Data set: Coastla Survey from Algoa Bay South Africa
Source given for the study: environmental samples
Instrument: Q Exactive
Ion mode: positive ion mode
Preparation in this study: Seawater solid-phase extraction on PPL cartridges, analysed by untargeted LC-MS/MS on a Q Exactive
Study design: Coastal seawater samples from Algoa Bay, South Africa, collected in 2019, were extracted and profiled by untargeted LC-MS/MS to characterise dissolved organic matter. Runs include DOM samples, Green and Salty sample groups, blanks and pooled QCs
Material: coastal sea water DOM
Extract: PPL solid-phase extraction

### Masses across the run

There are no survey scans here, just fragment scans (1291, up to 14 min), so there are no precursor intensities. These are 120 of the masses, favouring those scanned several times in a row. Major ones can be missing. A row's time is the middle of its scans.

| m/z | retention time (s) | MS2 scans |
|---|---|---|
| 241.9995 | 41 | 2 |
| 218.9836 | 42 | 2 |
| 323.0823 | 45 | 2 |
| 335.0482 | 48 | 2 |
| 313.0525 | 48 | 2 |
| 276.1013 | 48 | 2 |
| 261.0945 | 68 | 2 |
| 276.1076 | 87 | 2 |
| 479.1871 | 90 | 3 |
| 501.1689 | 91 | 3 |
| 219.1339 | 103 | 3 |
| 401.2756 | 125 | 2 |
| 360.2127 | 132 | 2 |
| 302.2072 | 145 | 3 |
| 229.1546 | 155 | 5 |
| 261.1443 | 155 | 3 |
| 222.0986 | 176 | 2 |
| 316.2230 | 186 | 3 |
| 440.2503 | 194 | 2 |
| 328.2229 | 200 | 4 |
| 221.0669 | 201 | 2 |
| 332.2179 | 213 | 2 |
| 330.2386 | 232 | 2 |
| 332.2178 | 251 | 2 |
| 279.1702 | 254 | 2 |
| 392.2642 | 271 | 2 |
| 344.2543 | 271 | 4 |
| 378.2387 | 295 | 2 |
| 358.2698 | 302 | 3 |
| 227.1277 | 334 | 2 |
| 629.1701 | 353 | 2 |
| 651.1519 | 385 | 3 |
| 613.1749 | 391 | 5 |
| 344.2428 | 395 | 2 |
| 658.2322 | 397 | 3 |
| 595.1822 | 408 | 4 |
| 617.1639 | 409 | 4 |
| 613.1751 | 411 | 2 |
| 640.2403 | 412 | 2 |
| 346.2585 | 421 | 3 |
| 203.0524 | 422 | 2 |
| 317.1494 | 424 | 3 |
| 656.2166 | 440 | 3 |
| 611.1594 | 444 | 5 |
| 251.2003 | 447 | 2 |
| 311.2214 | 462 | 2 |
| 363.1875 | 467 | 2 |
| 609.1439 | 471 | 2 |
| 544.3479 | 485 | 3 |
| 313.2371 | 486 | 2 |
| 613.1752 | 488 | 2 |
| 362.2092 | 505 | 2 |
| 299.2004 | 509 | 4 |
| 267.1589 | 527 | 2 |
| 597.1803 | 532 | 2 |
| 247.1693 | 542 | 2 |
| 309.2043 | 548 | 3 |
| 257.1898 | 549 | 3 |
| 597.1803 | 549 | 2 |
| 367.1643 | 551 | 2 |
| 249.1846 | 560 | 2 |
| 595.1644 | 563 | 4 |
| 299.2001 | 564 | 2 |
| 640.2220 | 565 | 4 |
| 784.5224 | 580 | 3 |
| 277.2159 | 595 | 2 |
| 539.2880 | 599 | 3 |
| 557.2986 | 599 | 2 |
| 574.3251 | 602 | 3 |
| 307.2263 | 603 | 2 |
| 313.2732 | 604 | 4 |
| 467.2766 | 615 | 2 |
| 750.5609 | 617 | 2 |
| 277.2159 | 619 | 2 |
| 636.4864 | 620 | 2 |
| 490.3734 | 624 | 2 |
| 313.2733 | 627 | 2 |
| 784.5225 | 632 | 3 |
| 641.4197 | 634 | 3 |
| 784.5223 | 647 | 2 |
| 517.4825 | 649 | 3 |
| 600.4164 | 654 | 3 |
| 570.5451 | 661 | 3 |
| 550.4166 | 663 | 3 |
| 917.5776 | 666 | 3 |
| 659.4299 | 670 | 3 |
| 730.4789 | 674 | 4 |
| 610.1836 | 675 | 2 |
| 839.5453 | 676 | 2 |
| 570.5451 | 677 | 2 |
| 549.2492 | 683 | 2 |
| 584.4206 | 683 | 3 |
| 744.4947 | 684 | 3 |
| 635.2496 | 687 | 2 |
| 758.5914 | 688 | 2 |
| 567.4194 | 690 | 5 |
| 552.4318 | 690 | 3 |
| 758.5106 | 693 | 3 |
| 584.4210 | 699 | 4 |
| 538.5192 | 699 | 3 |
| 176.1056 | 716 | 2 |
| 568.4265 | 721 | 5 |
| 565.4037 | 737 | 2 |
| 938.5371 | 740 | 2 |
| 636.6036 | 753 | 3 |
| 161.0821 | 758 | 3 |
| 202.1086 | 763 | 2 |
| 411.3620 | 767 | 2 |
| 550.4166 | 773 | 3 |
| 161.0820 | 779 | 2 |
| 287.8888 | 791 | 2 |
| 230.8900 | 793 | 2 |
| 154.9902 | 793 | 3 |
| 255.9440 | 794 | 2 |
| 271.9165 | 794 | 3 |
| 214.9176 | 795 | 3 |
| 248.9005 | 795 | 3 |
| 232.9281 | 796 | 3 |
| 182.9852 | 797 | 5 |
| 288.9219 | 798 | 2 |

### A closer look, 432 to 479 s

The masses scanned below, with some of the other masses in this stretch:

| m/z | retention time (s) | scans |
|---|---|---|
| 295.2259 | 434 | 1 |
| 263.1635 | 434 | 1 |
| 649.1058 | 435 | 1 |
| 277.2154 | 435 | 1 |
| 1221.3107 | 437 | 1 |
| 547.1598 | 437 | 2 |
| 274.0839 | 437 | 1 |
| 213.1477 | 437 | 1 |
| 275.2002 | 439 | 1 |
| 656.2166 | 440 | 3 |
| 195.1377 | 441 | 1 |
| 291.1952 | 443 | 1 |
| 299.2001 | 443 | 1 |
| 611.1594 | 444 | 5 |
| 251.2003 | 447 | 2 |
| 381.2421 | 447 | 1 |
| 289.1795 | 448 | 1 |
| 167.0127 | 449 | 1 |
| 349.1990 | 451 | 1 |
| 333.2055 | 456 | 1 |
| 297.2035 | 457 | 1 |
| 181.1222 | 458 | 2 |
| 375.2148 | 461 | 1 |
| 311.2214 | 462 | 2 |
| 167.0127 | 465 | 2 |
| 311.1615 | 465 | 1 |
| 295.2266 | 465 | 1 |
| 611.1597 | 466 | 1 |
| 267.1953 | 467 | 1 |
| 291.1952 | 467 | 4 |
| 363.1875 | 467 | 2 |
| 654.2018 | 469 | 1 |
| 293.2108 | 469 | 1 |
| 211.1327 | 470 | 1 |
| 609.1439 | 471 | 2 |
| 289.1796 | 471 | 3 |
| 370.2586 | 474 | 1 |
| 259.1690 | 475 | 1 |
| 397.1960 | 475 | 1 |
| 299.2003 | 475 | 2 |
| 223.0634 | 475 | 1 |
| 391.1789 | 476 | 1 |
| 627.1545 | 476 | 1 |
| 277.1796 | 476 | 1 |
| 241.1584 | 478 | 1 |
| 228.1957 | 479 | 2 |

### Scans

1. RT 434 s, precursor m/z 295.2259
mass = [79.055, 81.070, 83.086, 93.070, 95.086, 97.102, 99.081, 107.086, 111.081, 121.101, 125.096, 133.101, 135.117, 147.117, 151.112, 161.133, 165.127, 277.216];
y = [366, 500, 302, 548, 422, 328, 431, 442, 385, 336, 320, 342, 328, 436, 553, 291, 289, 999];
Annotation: Composition C18H31O3+; not identified further. Estimated probability 1.00.

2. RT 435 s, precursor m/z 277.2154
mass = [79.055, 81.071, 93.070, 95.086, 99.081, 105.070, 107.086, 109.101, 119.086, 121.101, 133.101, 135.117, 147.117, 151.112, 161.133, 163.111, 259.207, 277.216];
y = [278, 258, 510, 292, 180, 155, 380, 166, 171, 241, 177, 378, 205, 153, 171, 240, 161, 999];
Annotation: Composition C18H29O2+; not identified further. Estimated probability 1.00.

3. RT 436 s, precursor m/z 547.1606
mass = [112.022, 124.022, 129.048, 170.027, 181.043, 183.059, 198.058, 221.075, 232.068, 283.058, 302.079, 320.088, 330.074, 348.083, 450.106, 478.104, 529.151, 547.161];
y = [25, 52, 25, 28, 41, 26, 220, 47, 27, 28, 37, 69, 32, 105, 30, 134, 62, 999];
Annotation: Precursor loses H2O to 529.151. Formula: undetermined. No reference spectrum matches.

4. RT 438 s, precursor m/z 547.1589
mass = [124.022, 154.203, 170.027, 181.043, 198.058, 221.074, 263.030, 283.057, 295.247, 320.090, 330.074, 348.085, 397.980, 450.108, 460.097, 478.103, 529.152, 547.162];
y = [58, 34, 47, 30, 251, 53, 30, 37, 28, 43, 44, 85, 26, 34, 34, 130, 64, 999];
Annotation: Candidate ion formulas, none certain: C22H31N2O12S+, score 0.12. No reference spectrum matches.

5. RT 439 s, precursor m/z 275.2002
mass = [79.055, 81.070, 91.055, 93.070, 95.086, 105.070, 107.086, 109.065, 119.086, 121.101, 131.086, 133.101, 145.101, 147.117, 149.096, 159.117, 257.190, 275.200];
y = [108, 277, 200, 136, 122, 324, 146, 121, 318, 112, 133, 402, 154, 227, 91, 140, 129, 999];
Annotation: Composition C18H27O2+; not identified further. Estimated probability 1.00.

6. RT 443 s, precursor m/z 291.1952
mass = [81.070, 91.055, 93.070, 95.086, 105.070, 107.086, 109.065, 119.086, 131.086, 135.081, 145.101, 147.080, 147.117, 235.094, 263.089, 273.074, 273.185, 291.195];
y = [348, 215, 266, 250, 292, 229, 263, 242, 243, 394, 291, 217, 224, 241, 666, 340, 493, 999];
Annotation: Precursor loses H2O to 273.185. Composition C18H27O3+; not identified further. Estimated probability 1.00.

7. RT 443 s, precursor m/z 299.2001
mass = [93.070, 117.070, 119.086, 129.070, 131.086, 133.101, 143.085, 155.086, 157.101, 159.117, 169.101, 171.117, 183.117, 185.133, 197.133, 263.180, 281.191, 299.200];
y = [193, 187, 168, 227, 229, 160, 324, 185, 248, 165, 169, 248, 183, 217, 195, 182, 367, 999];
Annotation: Composition C20H27O2+; not identified further. Estimated probability 1.00.

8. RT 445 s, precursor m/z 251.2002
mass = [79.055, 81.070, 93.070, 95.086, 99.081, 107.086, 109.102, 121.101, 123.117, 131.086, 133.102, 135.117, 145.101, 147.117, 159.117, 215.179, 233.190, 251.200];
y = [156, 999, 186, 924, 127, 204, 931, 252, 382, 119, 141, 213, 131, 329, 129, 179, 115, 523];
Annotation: Composition C16H27O2+; not identified further. Estimated probability 1.00.

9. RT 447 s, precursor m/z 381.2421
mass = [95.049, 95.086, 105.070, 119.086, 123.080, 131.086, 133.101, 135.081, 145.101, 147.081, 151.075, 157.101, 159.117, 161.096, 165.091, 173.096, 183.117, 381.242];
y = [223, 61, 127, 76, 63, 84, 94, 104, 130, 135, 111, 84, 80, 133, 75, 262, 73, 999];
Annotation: Composition C25H33O3+; not identified further. Estimated probability 0.96.

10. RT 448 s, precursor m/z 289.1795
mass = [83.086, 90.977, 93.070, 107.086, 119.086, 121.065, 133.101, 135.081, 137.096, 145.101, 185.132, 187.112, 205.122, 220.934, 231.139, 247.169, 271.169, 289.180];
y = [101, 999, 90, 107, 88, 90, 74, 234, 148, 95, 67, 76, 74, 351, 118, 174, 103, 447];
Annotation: Precursor loses H2O to 271.169, C2H2O to 247.169. Ion C18H25O3+, likely [M+H]+ of C18H24O3; structure open.

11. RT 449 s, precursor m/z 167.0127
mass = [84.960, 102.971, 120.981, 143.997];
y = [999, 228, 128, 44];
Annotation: Reads as inorganic or metal-containing ion. Estimated probability 0.80.

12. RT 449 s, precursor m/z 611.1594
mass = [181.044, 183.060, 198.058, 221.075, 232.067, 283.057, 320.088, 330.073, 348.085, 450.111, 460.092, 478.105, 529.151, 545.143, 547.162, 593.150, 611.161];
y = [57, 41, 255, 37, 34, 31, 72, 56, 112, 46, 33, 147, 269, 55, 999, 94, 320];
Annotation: Level 4: C30H21F2N8O5+.

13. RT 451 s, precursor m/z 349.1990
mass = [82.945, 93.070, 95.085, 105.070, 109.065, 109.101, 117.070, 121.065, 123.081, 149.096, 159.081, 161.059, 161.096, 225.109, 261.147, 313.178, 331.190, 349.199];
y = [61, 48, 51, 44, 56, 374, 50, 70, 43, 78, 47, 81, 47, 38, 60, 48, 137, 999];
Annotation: Precursor loses H2O to 331.190, 2 H2O to 313.178. Best ion formula, uncertain: C18H30NaO5+. This scan alone may not settle the call. Estimated probability 0.71.

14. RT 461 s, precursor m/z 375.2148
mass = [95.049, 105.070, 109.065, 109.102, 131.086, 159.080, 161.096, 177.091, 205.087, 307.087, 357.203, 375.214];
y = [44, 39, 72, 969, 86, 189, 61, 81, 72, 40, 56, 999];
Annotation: Small ions: 159.080 C11H11O+, 131.086 C10H11+, 109.102 C8H13+, 109.065 C7H9O+. Candidate ion formulas, none certain: C20H32NaO5+, score 0.11. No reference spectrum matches.

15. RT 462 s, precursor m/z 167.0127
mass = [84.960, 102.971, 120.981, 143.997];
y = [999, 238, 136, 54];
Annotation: Reads as inorganic or metal-containing ion. Estimated probability 0.80.

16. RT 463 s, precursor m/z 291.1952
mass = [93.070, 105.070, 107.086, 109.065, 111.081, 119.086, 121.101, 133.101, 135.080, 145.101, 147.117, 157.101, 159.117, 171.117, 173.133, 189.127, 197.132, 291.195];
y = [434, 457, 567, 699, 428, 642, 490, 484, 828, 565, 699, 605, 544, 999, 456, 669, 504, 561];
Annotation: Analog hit: Normethandrone | CC1(O)CCC2C3CCC4=CC(=O)CCC4C3CCC21C | [M+H]+ | delta +1.9793 | +O -CH2. 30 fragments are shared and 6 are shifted. That gives C18H26O3 ([M+H]+). The scaffold is a hypothesis.

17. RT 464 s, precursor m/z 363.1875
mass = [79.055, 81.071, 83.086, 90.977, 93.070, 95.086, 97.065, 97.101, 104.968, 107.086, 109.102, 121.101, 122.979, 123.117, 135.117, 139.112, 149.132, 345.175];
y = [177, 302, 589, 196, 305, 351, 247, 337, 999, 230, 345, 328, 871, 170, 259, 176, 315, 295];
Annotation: Small ions: 121.101 C9H13+, 109.102 C8H13+, 97.101 C7H13+, 95.086 C7H11+, 93.070 C7H9+. Formula: undetermined. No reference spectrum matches.

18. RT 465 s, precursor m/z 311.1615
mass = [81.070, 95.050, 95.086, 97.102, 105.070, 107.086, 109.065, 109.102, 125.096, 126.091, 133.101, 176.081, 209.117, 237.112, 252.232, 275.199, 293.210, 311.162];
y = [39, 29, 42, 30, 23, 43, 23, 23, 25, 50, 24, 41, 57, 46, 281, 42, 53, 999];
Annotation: Composition C18H24NaO3+; not identified further. Another ion of the same compound would help confirm this.

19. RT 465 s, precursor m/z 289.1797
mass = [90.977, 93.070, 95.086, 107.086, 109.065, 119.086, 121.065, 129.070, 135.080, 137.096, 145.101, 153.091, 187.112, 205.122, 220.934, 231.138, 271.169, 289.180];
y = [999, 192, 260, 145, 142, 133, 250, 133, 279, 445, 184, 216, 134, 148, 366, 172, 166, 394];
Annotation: Precursor loses H2O to 271.169. Ion C18H25O3+, likely [M+H]+ of C18H24O3; structure open. Estimated probability 0.82.
Chance of each structure for C18H24O3 [M+H]+:
  CC(=O)C=CC=C(C)C=CC1=C(C)C(=O)C(O)CC1(C)C 0.09
  CC(C=CC1(O)C(C)=C(C2CC2)C(=O)CC1(C)C)=CC=O 0.06
  not listed 0.85

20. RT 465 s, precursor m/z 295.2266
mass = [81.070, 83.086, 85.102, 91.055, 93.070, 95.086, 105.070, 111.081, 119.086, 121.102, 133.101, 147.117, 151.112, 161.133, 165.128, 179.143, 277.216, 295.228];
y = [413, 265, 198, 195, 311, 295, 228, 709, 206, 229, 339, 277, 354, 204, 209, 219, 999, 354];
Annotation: Composition C18H31O3+; not identified further. Estimated probability 1.00.

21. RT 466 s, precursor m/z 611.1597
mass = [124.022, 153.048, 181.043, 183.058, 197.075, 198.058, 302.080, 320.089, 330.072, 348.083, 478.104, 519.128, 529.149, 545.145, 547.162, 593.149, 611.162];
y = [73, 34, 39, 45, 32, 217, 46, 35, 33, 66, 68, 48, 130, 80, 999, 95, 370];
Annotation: Formula: undetermined. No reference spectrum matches.

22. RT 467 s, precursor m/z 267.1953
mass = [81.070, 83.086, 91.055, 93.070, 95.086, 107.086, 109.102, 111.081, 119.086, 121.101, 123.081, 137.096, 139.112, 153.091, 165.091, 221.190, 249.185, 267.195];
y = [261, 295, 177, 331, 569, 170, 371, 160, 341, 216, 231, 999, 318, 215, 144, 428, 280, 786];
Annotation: Ion C16H27O3+, likely [M+H]+ of C16H26O3; structure open. Estimated probability 0.78.
Chance of each structure for C16H26O3 [M+H]+:
  9-(5-propylfuran-2-yl)nonanoic acid, CCCc1ccc(CCCCCCCCC(=O)O)o1 0.12
  5-Butyl-2-furanoctanoic acid, CCCCc1ccc(CCCCCCCC(=O)O)o1 0.12
  not listed 0.76

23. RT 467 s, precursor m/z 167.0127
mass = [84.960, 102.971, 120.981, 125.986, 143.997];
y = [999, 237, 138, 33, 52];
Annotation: Reads as inorganic or metal-containing ion. Estimated probability 0.80.

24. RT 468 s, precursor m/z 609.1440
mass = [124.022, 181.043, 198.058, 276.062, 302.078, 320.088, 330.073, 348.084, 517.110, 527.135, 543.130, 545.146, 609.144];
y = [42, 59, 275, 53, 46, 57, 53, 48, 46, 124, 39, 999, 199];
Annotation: Candidate ion formulas, none certain: C32H25N4O7S+, score 0.11. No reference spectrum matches.

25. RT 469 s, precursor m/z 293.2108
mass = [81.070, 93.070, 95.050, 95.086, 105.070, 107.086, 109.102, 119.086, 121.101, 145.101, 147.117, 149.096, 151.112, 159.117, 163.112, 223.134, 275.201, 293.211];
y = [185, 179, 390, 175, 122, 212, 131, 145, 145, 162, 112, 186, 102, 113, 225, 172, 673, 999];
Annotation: Composition C18H29O3+; not identified further. Estimated probability 1.00.

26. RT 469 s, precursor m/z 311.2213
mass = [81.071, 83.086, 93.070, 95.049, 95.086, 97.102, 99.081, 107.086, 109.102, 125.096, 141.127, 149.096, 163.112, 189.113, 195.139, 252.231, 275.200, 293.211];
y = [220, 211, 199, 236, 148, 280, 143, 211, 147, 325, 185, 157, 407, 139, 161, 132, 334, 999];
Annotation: Composition C18H31O4+; not identified further. Estimated probability 1.00.

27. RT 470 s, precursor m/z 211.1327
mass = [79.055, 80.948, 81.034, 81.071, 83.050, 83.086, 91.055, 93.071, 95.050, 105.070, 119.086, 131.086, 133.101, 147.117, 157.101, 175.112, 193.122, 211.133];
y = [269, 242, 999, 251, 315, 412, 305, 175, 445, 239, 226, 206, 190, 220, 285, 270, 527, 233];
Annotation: Composition C12H19O3+; not identified further. Estimated probability 1.00.
Chance of each structure for C12H18O3 [M+H]+:
  2-furan-octanoic acid, O=C(O)CCCCCCCc1ccco1 0.47
  not listed 0.53

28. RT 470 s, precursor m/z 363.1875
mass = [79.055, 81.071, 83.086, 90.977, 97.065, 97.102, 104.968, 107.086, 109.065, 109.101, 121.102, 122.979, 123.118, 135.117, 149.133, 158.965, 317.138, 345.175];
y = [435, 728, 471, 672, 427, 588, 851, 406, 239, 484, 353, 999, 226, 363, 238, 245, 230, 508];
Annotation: Small ions: 135.117 C10H15+, 109.101 C8H13+, 107.086 C8H11+, 97.102 C7H13+, 97.065 C6H9O+. Formula: undetermined. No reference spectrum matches.

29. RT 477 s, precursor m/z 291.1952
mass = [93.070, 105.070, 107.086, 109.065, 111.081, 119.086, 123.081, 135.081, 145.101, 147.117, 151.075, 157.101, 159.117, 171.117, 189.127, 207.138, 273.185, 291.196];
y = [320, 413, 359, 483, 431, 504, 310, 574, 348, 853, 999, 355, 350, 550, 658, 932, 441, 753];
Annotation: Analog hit: Normethandrone | CC1(O)CCC2C3CCC4=CC(=O)CCC4C3CCC21C | [M+H]+ | delta +1.9793 | +O -CH2. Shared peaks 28, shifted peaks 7. So [M+H]+ of C18H26O3. Treat the relationship as a lead only.

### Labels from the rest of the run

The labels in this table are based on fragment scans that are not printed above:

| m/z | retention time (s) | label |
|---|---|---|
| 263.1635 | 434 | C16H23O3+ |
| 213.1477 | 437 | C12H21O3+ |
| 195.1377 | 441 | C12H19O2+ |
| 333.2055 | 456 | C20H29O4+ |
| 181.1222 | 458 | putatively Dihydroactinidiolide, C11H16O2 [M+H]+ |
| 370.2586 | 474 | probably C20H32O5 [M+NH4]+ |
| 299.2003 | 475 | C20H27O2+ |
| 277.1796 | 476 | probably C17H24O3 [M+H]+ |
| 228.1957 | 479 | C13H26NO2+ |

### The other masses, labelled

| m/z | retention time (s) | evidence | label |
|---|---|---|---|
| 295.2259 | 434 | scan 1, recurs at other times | C18H31O3+ (perhaps background, or a peak's tail) |
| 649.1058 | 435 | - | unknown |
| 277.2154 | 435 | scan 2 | C18H29O2+ |
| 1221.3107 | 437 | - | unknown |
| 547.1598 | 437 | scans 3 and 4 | unknown |
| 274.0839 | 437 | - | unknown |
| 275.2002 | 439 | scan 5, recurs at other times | C18H27O2+ (perhaps background, or a peak's tail) |
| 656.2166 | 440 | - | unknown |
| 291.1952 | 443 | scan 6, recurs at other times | C18H27O3+ (perhaps background, or a peak's tail) |
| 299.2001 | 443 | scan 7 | C20H27O2+ |
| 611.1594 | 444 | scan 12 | C30H21F2N8O5+ |
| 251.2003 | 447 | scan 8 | C16H27O2+ |
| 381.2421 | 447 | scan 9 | C25H33O3+ |
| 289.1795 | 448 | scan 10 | probably C18H24O3 [M+H]+ |
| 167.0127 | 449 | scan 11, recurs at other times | probably an inorganic or metal-containing ion (perhaps background, or a peak's tail) |
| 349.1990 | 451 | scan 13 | tentatively C18H30NaO5+ |
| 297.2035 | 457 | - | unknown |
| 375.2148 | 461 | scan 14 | unknown |
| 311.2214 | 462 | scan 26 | C18H31O4+ |
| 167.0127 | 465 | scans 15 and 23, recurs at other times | probably an inorganic or metal-containing ion (perhaps background, or a peak's tail) |
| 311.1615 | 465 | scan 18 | probably C18H24NaO3+ |
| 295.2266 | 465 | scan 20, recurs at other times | C18H31O3+ (perhaps background, or a peak's tail) |
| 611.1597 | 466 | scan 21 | unknown |
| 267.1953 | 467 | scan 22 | probably C16H26O3 [M+H]+ |
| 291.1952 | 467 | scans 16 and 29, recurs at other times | probably C18H26O3 [M+H]+ (perhaps background, or a peak's tail) |
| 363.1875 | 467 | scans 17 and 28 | unknown |
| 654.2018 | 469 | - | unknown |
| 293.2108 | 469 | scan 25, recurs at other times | C18H29O3+ (perhaps background, or a peak's tail) |
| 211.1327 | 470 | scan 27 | C12H19O3+ |
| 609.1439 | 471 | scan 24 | unknown |
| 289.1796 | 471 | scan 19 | probably C18H24O3 [M+H]+ |
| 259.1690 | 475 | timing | probably [M+H-H2O]+ of the molecule that gives 277.1796 (C17H24O3) |
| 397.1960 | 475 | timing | probably [M+2Na-H]+ of the molecule that gives 370.2586 (C20H32O5) |
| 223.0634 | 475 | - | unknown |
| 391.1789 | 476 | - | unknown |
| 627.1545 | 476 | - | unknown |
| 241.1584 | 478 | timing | probably [M+H-2H2O]+ of the molecule that gives 277.1796 (C17H24O3) |

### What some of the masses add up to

- At 474 s, 2 masses probably come from one molecule, C20H32O5: 370.2586 [M+NH4]+ and 397.1960 [M+2Na-H]+.
- At 476 s, 3 masses probably come from one molecule, C17H24O3: 277.1796 [M+H]+, 259.1690 [M+H-H2O]+ and 241.1584 [M+H-2H2O]+.